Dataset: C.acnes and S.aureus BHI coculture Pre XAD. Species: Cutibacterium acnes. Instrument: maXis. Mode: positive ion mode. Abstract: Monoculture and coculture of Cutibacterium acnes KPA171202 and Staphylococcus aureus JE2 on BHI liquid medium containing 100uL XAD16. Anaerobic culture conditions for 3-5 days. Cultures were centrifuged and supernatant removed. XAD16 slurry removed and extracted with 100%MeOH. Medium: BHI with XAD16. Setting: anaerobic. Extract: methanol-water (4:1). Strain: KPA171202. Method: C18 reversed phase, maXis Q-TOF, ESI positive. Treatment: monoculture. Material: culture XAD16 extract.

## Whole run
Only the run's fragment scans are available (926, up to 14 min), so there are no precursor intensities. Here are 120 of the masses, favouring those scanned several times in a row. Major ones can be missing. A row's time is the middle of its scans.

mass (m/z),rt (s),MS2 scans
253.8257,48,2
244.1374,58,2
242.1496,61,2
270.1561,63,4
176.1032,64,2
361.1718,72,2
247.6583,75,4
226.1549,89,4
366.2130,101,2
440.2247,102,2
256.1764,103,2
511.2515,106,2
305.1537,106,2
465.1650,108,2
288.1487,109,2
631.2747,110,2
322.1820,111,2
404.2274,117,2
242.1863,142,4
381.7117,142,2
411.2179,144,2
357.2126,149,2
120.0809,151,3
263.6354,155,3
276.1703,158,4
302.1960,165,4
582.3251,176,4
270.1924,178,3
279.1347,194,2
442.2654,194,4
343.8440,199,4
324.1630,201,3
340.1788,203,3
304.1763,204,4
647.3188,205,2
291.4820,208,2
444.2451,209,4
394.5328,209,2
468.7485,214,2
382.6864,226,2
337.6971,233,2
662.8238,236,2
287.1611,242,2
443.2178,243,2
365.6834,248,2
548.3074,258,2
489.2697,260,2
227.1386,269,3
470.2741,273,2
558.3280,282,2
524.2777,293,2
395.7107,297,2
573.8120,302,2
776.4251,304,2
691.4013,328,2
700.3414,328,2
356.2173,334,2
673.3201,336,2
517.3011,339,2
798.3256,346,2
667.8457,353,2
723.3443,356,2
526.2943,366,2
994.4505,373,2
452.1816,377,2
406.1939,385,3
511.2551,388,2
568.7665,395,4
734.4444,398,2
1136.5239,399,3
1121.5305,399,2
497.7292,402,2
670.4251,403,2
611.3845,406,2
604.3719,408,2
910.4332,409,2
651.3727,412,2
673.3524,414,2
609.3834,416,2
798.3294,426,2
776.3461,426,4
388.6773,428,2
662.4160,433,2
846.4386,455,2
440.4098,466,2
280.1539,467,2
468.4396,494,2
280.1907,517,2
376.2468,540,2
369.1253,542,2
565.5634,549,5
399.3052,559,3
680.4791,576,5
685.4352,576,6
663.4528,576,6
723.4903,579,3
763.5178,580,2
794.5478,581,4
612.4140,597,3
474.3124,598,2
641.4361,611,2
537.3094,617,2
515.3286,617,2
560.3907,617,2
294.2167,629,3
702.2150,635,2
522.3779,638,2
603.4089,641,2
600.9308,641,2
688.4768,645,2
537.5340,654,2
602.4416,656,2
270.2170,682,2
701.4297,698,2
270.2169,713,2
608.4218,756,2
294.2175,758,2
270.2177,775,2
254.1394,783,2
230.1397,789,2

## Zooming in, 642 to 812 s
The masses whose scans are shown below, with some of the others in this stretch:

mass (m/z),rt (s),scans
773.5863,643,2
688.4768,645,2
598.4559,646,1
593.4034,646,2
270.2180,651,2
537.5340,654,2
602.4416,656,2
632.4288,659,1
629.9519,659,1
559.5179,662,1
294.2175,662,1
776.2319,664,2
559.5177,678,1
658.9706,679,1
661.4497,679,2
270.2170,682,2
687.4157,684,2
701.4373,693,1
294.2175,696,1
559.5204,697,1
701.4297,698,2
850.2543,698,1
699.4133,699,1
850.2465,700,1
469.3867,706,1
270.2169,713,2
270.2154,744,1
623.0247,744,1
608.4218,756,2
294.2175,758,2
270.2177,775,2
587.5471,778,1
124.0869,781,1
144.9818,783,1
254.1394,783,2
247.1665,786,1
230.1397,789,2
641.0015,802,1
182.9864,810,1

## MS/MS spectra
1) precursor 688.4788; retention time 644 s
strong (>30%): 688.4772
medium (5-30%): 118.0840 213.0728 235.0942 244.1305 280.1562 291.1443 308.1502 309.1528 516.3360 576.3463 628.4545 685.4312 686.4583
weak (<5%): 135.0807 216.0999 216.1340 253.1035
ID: Best ion formula, uncertain: C40H66NO8+. A better scan would help confirm this.

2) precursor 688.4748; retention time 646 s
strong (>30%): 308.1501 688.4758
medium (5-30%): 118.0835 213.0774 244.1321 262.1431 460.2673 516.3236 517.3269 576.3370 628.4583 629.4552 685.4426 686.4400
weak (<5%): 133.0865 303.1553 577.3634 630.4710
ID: Best ion formula, uncertain: C38H67NNaO8+. Estimated probability 0.57.
Assigned peaks: 213.0774 C13H11NO2+• | 244.1321 C15H18NO2+ | 262.1431 C15H20NO3+ | 303.1553 C16H24NaO4+ | 308.1501 C16H22NO5+ | 460.2673 C24H39NNaO6+ | 628.4583 C38H62NO6+ | 688.4758 precursor

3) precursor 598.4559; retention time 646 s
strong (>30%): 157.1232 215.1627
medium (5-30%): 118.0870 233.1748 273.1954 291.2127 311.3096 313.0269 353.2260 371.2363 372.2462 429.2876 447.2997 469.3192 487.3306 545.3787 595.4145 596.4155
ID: Best ion formula, uncertain: C30H64NO10+. Another ion of the same compound would help confirm this.

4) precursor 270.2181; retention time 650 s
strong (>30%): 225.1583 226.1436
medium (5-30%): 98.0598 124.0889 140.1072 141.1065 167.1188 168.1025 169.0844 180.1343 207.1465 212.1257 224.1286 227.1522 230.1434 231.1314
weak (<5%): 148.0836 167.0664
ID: Composition C14H28N3O2+; not identified further. A better scan would help confirm this. Estimated probability 0.91.
Assigned peaks: 98.0598 C5H8NO+ | 140.1072 C8H14NO+ | 168.1025 C9H14NO2+ | 225.1583 C12H21N2O2+

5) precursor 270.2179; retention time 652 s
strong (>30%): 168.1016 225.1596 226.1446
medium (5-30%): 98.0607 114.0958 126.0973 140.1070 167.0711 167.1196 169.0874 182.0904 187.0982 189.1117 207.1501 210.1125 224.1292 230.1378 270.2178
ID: Composition C14H28N3O2+; not identified further. A better scan would help confirm this. Estimated probability 0.91.
Assigned peaks: 98.0607 C5H8NO+ | 140.1070 C8H14NO+ | 168.1016 C9H14NO2+ | 207.1501 C12H19N2O+ | 225.1596 C12H21N2O2+ | 270.2178 precursor

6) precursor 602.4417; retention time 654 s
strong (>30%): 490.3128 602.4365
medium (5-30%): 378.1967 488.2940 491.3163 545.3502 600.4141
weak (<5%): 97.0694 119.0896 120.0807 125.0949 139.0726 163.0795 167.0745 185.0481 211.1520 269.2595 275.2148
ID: Best ion formula, uncertain: C34H61NNaO6+. A better scan would help confirm this.

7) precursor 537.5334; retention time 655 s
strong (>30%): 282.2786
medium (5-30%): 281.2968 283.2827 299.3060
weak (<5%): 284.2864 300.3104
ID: Best ion formula, uncertain: C34H69N2O2+. A better scan would help confirm this. Estimated probability 0.66.
Assigned peaks: 282.2786 C18H36NO+ | 299.3060 C18H39N2O+
Ranked candidates for C34H68N2O2 [M+H]+: N-[2-(hexadecanoylamino)ethyl]hexadecanamide, CCCCCCCCCCCCCCCC(=O)NCCNC(=O)CCCCCCCCCCCCCCC: 0.44 | other: 0.56

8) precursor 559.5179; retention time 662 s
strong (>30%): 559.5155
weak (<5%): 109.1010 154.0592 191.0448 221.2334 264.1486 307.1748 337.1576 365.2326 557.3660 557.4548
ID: Composition C34H68N2NaO2+; not identified further. Another ion of the same compound would help confirm this.

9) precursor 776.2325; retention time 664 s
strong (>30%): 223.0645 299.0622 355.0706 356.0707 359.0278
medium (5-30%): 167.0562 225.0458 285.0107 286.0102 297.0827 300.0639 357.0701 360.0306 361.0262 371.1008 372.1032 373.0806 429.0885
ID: Reads as siloxane background ion. Estimated probability 0.95.

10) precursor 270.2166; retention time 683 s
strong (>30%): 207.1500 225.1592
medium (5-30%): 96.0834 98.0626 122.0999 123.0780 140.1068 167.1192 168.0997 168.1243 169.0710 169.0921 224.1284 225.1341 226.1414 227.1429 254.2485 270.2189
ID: C14H28N3O2+; most likely C14H27N3O2 as [M+H]+. No structure assigned. A better scan would help confirm this. Estimated probability 0.80.
Assigned peaks: 140.1068 C8H14NO+ | 207.1500 C12H19N2O+ | 225.1592 C12H21N2O2+ | 270.2189 precursor

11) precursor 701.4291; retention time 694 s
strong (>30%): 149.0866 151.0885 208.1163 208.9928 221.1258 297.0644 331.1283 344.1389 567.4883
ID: Best ion formula, uncertain: C40H61O10+. A better scan would help confirm this.

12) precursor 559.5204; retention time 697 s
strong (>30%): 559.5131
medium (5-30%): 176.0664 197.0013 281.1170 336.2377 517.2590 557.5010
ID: Best ion formula, uncertain: C34H68N2NaO2+. Another ion of the same compound would help confirm this.

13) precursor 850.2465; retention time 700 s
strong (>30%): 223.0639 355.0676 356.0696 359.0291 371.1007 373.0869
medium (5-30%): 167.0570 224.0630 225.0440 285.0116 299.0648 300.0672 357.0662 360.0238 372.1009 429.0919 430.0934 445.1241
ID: Reads as siloxane background ion. Estimated probability 0.95.

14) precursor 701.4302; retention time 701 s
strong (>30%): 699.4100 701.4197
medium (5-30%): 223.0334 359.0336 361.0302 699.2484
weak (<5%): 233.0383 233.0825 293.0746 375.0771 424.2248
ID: Best ion formula, uncertain: C40H61O10+. A better scan would help confirm this.

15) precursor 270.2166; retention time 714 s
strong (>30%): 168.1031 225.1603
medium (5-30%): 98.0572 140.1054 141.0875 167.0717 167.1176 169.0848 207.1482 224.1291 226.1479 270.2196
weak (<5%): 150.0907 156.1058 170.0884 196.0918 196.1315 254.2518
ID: Composition C14H28N3O2+; not identified further. A better scan would help confirm this. Estimated probability 0.90.
Assigned peaks: 167.1176 C9H15N2O+ | 207.1482 C12H19N2O+ | 225.1603 C12H21N2O2+ | 270.2196 precursor

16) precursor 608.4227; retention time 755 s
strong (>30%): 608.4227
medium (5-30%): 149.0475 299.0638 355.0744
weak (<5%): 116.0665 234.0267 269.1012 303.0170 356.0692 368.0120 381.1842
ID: Reads as siloxane background ion. A better scan would help confirm this. Estimated probability 0.93.

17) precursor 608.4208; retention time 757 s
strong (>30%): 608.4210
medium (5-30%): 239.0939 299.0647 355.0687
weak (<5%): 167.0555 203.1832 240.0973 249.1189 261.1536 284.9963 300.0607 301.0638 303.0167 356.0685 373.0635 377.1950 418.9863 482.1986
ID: Reads as siloxane background ion. A better scan would help confirm this. Estimated probability 0.93.

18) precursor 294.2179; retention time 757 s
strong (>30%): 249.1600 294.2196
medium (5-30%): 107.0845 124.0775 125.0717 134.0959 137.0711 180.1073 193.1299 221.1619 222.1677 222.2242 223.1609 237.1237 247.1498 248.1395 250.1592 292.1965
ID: Neutral losses: C2H7N to 249.1600. Fragments with one fitting formula: 134.0959 C9H12N+, 125.0717 C6H9N2O+. Tentative formulas, best first: C16H28N3O2+, score 0.13. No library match.

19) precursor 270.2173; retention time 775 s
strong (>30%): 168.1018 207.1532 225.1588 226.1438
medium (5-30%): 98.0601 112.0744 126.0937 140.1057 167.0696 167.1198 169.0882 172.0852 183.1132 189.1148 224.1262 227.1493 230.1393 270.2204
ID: C14H28N3O2+; most likely C14H27N3O2 as [M+H]+. No structure assigned. A better scan would help confirm this. Estimated probability 0.80.
Assigned peaks: 98.0601 C5H8NO+ | 112.0744 C6H10NO+ | 140.1057 C8H14NO+ | 168.1018 C9H14NO2+ | 183.1132 C9H15N2O2+ | 225.1588 C12H21N2O2+ | 270.2204 precursor

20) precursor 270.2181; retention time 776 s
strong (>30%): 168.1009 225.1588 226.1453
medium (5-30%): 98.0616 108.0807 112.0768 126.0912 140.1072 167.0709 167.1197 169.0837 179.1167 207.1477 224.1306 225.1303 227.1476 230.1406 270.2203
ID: Best ion formula, uncertain: C14H28N3O2+. Estimated probability 0.86.
Assigned peaks: 108.0807 C7H10N+ | 126.0912 C7H12NO+ | 140.1072 C8H14NO+ | 168.1009 C9H14NO2+ | 207.1477 C12H19N2O+ | 225.1588 C12H21N2O2+ | 270.2203 precursor

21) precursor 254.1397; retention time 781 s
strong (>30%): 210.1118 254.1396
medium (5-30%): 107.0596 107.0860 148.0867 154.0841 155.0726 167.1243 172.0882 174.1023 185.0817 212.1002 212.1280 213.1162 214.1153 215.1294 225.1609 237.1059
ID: Composition C14H16N5+; not identified further. A better scan would help confirm this.

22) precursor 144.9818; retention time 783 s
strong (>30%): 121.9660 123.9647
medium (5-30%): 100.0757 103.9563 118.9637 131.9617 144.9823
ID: Reads as inorganic or metal-containing ion. Estimated probability 0.80.

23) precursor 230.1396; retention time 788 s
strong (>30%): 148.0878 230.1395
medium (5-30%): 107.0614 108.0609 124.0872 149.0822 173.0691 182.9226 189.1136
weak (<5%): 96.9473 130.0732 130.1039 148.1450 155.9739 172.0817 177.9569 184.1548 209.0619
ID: Best ion formula, uncertain: C12H16N5+. Another ion of the same compound would help confirm this.

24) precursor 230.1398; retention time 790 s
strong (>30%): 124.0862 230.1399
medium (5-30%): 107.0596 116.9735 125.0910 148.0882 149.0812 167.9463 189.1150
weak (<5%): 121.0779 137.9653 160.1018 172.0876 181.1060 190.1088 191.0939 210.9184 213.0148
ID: Best ion formula, uncertain: C12H16N5+. Another ion of the same compound would help confirm this.

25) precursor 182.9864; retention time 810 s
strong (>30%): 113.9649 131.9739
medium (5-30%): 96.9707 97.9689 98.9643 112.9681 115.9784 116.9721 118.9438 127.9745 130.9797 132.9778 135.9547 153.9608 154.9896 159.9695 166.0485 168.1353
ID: Reads as inorganic or metal-containing ion. Estimated probability 0.80.

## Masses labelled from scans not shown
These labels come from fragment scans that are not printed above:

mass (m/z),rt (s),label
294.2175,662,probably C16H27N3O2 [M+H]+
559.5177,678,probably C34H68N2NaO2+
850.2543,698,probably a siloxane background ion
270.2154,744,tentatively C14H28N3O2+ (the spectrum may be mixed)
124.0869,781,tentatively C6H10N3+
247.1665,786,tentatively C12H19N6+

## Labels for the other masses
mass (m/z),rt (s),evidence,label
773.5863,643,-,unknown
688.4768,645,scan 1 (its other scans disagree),tentatively C40H66NO8+
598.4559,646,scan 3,tentatively C30H64NO10+
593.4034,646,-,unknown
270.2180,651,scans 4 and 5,probably C14H28N3O2+
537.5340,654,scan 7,tentatively C34H69N2O2+
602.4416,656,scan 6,tentatively C34H61NNaO6+
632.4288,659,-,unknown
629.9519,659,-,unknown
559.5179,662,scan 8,probably C34H68N2NaO2+
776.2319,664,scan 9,probably a siloxane background ion
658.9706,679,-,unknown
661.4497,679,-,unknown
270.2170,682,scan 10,probably C14H27N3O2 [M+H]+
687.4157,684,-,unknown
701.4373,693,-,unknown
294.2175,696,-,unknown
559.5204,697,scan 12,tentatively C34H68N2NaO2+
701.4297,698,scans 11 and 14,tentatively C40H61O10+
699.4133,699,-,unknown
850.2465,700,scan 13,probably a siloxane background ion
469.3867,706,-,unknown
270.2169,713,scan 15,probably C14H28N3O2+
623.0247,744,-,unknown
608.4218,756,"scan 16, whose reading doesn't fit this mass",unknown
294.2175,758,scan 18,unknown
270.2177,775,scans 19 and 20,probably C14H27N3O2 [M+H]+
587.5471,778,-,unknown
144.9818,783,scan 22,probably an inorganic or metal-containing ion
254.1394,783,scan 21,probably C14H16N5+
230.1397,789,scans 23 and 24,tentatively C12H16N5+
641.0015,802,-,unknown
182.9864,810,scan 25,probably an inorganic or metal-containing ion